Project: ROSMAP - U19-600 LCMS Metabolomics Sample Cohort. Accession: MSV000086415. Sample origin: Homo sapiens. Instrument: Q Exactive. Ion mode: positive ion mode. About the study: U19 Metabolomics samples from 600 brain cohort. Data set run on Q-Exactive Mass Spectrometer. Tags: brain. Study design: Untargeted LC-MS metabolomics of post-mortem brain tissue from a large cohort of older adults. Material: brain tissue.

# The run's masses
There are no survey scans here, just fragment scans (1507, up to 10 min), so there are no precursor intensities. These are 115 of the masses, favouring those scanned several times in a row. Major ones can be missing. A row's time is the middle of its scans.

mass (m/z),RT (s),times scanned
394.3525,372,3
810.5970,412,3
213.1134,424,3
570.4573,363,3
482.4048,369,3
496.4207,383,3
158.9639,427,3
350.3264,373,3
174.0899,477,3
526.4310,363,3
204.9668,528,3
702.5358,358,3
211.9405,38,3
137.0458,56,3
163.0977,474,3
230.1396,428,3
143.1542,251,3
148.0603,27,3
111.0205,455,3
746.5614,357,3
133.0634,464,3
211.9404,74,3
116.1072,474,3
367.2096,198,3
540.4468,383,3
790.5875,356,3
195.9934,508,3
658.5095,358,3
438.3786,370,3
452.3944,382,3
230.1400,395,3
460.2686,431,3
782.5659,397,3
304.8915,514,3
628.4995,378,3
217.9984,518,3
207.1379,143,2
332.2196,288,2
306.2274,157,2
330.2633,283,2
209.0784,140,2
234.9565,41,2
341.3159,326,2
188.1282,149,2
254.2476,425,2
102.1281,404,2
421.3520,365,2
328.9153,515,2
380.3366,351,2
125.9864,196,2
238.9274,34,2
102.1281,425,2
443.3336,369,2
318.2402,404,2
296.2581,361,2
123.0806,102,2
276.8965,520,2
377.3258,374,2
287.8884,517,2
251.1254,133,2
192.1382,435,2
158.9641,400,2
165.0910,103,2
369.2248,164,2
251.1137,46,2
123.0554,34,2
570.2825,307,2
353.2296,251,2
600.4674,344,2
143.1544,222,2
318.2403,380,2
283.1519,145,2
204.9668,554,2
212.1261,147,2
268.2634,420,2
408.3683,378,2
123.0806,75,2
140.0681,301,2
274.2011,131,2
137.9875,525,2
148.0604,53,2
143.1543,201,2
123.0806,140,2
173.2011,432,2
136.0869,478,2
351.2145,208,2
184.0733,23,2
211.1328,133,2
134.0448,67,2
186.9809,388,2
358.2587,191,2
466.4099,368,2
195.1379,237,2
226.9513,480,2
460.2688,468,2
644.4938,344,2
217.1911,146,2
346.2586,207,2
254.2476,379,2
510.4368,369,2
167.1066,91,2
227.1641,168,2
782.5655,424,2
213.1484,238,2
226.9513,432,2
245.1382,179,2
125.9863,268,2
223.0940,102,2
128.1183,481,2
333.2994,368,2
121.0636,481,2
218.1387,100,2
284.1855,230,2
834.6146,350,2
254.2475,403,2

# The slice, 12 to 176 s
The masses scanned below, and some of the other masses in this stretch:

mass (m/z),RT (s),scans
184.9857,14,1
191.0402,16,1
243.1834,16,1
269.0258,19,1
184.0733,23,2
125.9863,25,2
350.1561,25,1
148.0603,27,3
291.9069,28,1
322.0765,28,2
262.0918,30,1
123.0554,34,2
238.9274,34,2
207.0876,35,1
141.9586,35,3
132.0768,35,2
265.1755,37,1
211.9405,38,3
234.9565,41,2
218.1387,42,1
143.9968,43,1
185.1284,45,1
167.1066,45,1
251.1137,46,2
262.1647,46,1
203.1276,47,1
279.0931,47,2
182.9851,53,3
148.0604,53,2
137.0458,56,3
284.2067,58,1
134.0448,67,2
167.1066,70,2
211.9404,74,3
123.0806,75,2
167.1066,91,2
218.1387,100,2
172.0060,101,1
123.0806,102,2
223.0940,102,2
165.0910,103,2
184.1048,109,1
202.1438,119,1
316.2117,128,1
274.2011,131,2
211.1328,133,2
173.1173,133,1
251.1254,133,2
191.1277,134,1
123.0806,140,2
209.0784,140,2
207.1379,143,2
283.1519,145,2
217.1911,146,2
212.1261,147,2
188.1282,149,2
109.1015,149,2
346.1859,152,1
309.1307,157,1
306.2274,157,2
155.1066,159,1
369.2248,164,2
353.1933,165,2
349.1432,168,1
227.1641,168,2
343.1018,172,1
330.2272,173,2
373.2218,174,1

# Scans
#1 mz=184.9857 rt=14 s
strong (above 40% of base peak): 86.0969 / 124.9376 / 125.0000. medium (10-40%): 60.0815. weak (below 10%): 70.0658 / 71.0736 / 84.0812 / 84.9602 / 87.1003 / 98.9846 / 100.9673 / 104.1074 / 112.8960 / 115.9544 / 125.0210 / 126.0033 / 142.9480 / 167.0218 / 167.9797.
Reads as inorganic or metal-containing ion. This scan alone may not settle the call. Confidence 0.78.

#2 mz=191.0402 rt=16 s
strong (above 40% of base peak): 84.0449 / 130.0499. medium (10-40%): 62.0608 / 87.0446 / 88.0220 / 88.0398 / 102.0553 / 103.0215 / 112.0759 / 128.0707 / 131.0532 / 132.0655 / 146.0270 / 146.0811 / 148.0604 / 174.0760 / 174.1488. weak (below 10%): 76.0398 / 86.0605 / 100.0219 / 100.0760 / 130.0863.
Unassigned.

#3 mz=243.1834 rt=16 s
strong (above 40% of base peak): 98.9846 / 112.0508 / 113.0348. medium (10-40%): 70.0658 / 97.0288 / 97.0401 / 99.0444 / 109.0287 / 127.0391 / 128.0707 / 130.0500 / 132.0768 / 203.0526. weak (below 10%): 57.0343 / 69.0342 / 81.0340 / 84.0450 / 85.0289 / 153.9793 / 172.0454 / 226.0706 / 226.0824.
By mass alone: 128.0707 C6H10NO2+, 113.0348 C4H5N2O2+, 112.0508 C4H6N3O+, 97.0401 C4H5N2O+, 84.0450 C4H6NO+.

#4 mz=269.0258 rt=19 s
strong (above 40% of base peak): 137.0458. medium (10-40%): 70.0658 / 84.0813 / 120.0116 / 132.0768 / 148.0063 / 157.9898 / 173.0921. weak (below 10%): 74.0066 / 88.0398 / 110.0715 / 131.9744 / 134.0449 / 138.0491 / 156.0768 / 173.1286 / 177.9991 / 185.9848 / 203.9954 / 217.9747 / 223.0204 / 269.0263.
Likely formula C7H12N2O5S2 ([M+H]+, ion C7H13N2O5S2+). Confidence 0.89. Class: Carboxylic acids and derivatives. This scan alone may not settle the call.
Peaks: 70.0658: C4H8N+ | 74.0066: C2H4NS+ | 84.0813: C5H10N+ | 120.0116: C3H6NO2S+ | 137.0458: C5H13S2+ | 148.0063: C4H6NO3S+ | 173.0921: C7H13N2O3+ | 223.0204: C6H11N2O3S2+ | 269.0263: C7H13N2O5S2+ precursor
Ranked candidates for C7H12N2O5S2 [M+H]+: NC(CSSCC(NC=O)C(=O)O)C(=O)O (in silico): 13% | other: 87%

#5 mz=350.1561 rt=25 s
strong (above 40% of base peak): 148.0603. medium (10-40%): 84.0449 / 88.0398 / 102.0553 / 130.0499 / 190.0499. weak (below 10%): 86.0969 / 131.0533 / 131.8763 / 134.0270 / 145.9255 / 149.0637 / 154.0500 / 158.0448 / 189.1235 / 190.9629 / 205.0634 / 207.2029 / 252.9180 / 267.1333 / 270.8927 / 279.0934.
Likely formula C13H20N2O8 ([M+NH4]+, ion C13H24N3O8+). Confidence 0.82.
Peaks: 84.0449: C4H6NO+ | 86.0969: C5H12N+ | 88.0398: C3H6NO2+ | 102.0553: C4H8NO2+ | 130.0499: C5H8NO3+ | 148.0603: C5H10NO4+ | 158.0448: C6H8NO4+ | 190.0499: C10H8NO3+

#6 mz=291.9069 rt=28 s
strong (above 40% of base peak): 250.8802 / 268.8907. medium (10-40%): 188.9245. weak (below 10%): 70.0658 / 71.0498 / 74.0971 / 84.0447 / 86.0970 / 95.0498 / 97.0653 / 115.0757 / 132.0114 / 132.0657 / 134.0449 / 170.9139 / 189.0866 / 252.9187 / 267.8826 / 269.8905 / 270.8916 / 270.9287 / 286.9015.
Reads as inorganic or metal-containing ion. Confidence 0.80.

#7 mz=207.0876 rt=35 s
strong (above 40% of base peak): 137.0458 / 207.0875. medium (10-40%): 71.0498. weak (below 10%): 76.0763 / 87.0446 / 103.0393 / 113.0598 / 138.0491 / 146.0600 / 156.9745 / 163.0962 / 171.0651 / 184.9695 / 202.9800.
Likely formula C9H10N4O2 ([M+H]+, ion C9H11N4O2+). Confidence 0.94. Class: Imidazopyrimidines.
Peaks: 71.0498: C4H7O+ | 87.0446: C4H7O2+ | 137.0458: C5H5N4O+ | 207.0875: C9H11N4O2+ precursor
Ranked candidates for C9H10N4O2 [M+H]+: CC(=O)CCn1cnc2c(=O)[nH]cnc21 (in silico): 13% | CC(=O)CCn1cnc2nc[nH]c(=O)c21 (in silico): 7% | 9-(oxolan-2-yl)-1H-purin-6-one, O=c1[nH]cnc2c1ncn2C1CCCO1: 4% | other: 76%

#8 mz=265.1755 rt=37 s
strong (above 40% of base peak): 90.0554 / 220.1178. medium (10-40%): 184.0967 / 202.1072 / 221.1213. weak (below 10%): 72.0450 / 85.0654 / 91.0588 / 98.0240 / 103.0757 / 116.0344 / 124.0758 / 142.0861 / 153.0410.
Composition C11H25N2O5+; not identified further. Confidence 0.98. Class: Carboxylic acids and derivatives.
Peaks: 72.0450: C3H6NO+ | 90.0554: C3H8NO2+ | 116.0344: C4H6NO3+ | 124.0758: C7H10NO+ | 184.0967: C9H14NO3+ | 202.1072: C9H16NO4+ | 220.1178: C9H18NO5+

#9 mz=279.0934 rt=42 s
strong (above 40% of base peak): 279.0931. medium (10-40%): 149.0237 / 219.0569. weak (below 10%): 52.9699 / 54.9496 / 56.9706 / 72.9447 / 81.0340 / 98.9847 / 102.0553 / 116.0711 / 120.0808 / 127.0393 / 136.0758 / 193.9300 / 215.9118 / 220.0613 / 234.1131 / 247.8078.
By mass alone: 136.0758 C8H10NO+, 120.0808 C8H10N+. Commonly read as 136.0758 (tyrosine immonium), 120.0808 (phenylalanine immonium), though other structures fit.

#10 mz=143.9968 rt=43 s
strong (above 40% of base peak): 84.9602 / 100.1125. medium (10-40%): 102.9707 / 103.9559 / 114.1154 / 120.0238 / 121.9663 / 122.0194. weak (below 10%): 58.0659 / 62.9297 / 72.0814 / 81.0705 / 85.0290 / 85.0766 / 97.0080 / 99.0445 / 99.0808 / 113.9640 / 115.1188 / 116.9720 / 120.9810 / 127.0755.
Reads as inorganic or metal-containing ion. This scan alone may not settle the call. Confidence 0.78.

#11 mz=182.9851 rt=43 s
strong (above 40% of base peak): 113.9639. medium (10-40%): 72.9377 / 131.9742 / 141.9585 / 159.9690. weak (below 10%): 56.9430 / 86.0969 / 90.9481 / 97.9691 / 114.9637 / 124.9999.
Reads as inorganic or metal-containing ion. Confidence 0.80.

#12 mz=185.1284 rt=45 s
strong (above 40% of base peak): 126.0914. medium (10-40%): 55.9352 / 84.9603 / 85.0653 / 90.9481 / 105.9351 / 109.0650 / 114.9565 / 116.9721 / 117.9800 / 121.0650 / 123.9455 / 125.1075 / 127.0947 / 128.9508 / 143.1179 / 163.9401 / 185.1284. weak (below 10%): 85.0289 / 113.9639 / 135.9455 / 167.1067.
Likely formula C9H16N2O2 ([M+H]+, ion C9H17N2O2+). Confidence 0.89.
Peaks: 85.0289: C4H5O2+ | 85.0653: C5H9O+ | 109.0650: C7H9O+ | 121.0650: C8H9O+ | 125.1075: C7H13N2+ | 126.0914: C7H12NO+ | 143.1179: C7H15N2O+ | 185.1284: C9H17N2O2+ precursor
Ranked candidates for C9H16N2O2 [M+H]+: N-[3-(2-oxopyrrolidin-1-yl)propyl]acetamide, CC(=O)NCCCN1CCCC1=O: 24% | N-(4-acetamidobutyl)prop-2-enamide, C=CC(=O)NCCCCNC(C)=O (in silico): 5% | other: 71%

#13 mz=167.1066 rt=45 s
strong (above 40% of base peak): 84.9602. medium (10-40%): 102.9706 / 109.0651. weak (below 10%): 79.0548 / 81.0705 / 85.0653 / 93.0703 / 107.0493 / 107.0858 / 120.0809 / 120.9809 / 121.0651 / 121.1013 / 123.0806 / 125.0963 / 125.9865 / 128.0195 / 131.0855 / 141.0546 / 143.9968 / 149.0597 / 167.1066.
Likely formula C10H14O2 ([M+H]+, ion C10H15O2+). Much of the strong signal is not assigned to this ion.

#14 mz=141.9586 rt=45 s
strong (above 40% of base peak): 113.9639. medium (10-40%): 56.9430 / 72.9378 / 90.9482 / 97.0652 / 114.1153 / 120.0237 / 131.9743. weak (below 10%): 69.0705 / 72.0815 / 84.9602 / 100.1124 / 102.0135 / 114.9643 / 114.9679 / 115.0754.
Reads as inorganic or metal-containing ion. Confidence 0.80.

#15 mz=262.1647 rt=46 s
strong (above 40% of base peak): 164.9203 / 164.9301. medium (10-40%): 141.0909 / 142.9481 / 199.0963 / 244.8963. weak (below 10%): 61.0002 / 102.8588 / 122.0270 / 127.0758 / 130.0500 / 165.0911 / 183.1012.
Tentative composition C12H24NO5+. This scan alone may not settle the call. Much of the strong signal is not assigned to this ion.

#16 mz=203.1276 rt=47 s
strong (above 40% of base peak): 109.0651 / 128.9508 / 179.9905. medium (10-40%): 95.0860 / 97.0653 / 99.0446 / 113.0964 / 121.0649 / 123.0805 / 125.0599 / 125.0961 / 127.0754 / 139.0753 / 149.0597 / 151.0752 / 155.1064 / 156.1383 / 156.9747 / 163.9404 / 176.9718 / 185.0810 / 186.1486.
Likely formula C10H18O4 ([M+H]+, ion C10H19O4+). Confidence 0.87.
Peaks: 95.0860: C7H11+ | 97.0653: C6H9O+ | 99.0446: C5H7O2+ | 109.0651: C7H9O+ | 113.0964: C7H13O+ | 121.0649: C8H9O+ | 123.0805: C8H11O+ | 125.0599: C7H9O2+ | 125.0961: C8H13O+ | 127.0754: C7H11O2+ | 139.0753: C8H11O2+ | 151.0752: C9H11O2+ | 155.1064: C9H15O2+

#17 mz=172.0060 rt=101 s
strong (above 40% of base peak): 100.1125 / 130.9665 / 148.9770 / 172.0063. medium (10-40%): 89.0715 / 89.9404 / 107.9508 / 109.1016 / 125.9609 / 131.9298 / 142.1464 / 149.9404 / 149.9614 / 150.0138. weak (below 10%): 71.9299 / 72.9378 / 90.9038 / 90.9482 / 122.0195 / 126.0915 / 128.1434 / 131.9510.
No annotation.

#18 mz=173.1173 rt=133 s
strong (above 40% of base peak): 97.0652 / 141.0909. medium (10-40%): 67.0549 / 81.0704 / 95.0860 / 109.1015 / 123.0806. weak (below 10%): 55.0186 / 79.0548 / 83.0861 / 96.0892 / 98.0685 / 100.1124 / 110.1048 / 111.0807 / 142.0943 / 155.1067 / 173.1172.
Composition C9H17O3+; not identified further. Confidence 1.00.
Peaks: 67.0549: C5H7+ | 81.0704: C6H9+ | 95.0860: C7H11+ | 97.0652: C6H9O+ | 109.1015: C8H13+ | 123.0806: C8H11O+ | 141.0909: C8H13O2+ | 155.1067: C9H15O2+ | 173.1172: C9H17O3+ precursor

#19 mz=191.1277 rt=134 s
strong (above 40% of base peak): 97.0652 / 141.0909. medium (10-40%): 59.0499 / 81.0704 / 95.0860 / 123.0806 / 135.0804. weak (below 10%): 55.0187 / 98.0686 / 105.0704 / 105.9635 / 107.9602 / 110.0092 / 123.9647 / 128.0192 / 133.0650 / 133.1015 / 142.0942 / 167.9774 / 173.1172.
Likely formula C9H18O4 ([M+H]+, ion C9H19O4+). Confidence 0.95.
Peaks: 59.0499: C3H7O+ | 81.0704: C6H9+ | 95.0860: C7H11+ | 97.0652: C6H9O+ | 123.0806: C8H11O+ | 141.0909: C8H13O2+
Ranked candidates for C9H18O4 [M+H]+: 2-(methoxymethyl)-4,6-dimethyloxane-3,5-diol, COCC1OC(C)C(O)C(C)C1O: 4% | methyl (6S)-6,8-dihydroxyoctanoate, COC(=O)CCCCC(O)CCO: 4% | 2-(methoxymethyl)-5,6-dimethyloxane-3,4-diol, COCC1OC(C)C(C)C(O)C1O: 4% | other: 88%

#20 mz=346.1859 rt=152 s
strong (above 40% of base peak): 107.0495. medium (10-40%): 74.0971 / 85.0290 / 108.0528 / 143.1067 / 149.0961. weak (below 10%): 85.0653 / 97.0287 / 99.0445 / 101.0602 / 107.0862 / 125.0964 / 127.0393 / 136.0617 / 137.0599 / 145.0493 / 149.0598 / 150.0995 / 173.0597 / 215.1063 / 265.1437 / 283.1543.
Composition C16H28NO7+; not identified further. Confidence 1.00. Class: Fatty Acyls.
Peaks: 85.0290: C4H5O2+ | 97.0287: C5H5O2+ | 99.0445: C5H7O2+ | 101.0602: C5H9O2+ | 107.0495: C7H7O+ | 125.0964: C8H13O+ | 127.0393: C6H7O3+ | 143.1067: C8H15O2+ | 145.0493: C6H9O4+ | 149.0598: C9H9O2+ | 149.0961: C10H13O+ | 173.0597: C11H9O2+ | 215.1063: C14H15O2+ | 265.1437: C15H21O4+ | 283.1543: C15H23O5+

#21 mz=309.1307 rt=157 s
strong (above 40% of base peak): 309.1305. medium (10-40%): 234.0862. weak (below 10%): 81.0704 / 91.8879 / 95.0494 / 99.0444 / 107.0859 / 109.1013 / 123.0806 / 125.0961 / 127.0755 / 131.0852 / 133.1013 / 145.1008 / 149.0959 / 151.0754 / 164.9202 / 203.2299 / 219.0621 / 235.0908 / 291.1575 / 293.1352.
Likely formula C14H22O6 ([M+Na]+, ion C14H22NaO6+). Confidence 0.94.
Peaks: 81.0704: C6H9+ | 95.0494: C6H7O+ | 99.0444: C5H7O2+ | 107.0859: C8H11+ | 109.1013: C8H13+ | 123.0806: C8H11O+ | 125.0961: C8H13O+ | 127.0755: C7H11O2+ | 131.0852: C10H11+ | 133.1013: C10H13+ | 145.1008: C11H13+ | 149.0959: C10H13O+ | 151.0754: C9H11O2+ | 234.0862: C11H15NaO4+• | 309.1305: C14H22NaO6+ precursor
Ranked candidates for C14H22O6 [M+Na]+: COc1cc(CCCO)cc(OC)c1OC(CO)CO: 50% | other: 50%

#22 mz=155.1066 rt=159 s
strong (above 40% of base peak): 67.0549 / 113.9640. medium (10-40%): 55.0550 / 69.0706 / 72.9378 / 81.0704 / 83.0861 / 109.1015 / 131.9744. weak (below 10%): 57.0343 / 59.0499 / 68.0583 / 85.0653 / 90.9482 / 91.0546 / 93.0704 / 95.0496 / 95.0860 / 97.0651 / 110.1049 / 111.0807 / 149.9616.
Likely formula C9H14O2 ([M+H]+, ion C9H15O2+). Confidence 0.91.
Peaks: 55.0550: C4H7+ | 59.0499: C3H7O+ | 67.0549: C5H7+ | 69.0706: C5H9+ | 81.0704: C6H9+ | 83.0861: C6H11+ | 91.0546: C7H7+ | 93.0704: C7H9+ | 95.0860: C7H11+ | 109.1015: C8H13+ | 111.0807: C7H11O+

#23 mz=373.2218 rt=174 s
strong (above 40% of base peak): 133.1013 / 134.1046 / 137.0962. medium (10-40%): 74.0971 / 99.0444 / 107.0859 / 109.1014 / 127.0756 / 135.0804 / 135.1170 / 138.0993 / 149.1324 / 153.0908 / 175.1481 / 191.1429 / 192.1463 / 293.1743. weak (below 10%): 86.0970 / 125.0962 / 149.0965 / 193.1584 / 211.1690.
Likely formula C19H32O7 ([M+H]+, ion C19H33O7+). Confidence 0.93.
Peaks: 99.0444: C5H7O2+ | 107.0859: C8H11+ | 109.1014: C8H13+ | 125.0962: C8H13O+ | 127.0756: C7H11O2+ | 133.1013: C10H13+ | 135.0804: C9H11O+ | 135.1170: C10H15+ | 137.0962: C9H13O+ | 149.0965: C10H13O+ | 149.1324: C11H17+ | 153.0908: C9H13O2+ | 175.1481: C13H19+ | 191.1429: C13H19O+ | 193.1584: C13H21O+ | 211.1690: C13H23O2+

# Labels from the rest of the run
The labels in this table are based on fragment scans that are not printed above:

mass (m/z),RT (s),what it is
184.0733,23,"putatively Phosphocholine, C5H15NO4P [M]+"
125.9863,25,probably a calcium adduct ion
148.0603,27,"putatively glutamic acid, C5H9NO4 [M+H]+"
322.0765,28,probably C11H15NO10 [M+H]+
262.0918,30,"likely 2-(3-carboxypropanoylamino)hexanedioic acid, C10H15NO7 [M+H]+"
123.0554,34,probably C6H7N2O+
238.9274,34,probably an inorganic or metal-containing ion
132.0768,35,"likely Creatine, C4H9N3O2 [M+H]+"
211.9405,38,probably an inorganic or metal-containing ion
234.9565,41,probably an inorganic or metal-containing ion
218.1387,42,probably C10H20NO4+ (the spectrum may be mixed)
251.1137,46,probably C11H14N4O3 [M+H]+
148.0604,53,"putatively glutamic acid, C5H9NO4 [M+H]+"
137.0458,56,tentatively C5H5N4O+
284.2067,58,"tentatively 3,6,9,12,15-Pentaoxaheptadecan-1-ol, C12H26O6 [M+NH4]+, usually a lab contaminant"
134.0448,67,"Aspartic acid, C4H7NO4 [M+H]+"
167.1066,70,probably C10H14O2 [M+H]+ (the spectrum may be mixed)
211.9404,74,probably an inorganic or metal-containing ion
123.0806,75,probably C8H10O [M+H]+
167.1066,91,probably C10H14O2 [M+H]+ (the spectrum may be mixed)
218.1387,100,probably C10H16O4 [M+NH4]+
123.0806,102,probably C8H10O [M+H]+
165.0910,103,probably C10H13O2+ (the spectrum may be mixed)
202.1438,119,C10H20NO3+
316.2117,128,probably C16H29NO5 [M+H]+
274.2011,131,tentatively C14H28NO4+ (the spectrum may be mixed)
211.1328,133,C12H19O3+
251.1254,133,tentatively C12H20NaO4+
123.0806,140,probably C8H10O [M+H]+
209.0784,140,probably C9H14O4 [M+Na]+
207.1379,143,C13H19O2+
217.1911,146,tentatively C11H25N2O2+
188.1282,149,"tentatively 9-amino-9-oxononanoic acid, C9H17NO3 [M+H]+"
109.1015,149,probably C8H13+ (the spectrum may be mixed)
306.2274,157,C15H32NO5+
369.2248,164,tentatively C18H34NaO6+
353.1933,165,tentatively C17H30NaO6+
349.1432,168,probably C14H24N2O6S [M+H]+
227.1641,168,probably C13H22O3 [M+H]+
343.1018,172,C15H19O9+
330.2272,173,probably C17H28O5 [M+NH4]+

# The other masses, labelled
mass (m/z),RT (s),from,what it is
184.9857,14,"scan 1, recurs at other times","probably an inorganic or metal-containing ion (perhaps background, or a peak's tail)"
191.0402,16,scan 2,unlabelled
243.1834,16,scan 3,unlabelled
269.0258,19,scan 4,probably C7H12N2O5S2 [M+H]+
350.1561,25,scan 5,probably C13H20N2O8 [M+NH4]+
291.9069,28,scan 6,probably an inorganic or metal-containing ion
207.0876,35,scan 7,probably C9H10N4O2 [M+H]+
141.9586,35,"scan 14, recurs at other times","probably an inorganic or metal-containing ion (perhaps background, or a peak's tail)"
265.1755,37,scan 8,C11H25N2O5+
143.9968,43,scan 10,probably an inorganic or metal-containing ion
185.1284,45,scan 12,probably C9H16N2O2 [M+H]+
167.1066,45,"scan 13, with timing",probably [M+H-2H2O]+ of the molecule that gives 203.1276 (C10H18O4)
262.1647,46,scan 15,tentatively C12H24NO5+ (the spectrum may be mixed)
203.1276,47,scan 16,probably C10H18O4 [M+H]+
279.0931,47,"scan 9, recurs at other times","unlabelled (perhaps background, or a peak's tail)"
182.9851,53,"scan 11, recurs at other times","probably an inorganic or metal-containing ion (perhaps background, or a peak's tail)"
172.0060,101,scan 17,unlabelled
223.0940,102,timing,probably [M+Na]+ of the molecule that gives 218.1387 (C10H16O4)
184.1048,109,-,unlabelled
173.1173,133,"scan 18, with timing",probably [M+H-H2O]+ of the molecule that gives 191.1277 (C9H18O4)
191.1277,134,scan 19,probably C9H18O4 [M+H]+
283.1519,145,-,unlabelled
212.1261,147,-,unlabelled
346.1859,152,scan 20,C16H28NO7+
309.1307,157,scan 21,probably C14H22O6 [M+Na]+
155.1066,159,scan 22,probably C9H14O2 [M+H]+
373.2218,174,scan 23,probably C19H32O7 [M+H]+

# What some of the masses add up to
- At 47 s, 2 masses probably come from one molecule, C10H18O4: 203.1276 [M+H]+ and 167.1066 [M+H-2H2O]+.
- At 100 s, 2 masses probably come from one molecule, C10H16O4: 218.1387 [M+NH4]+ and 223.0940 [M+Na]+.
- At 134 s, 2 masses probably come from one molecule, C9H18O4: 191.1277 [M+H]+ and 173.1173 [M+H-H2O]+.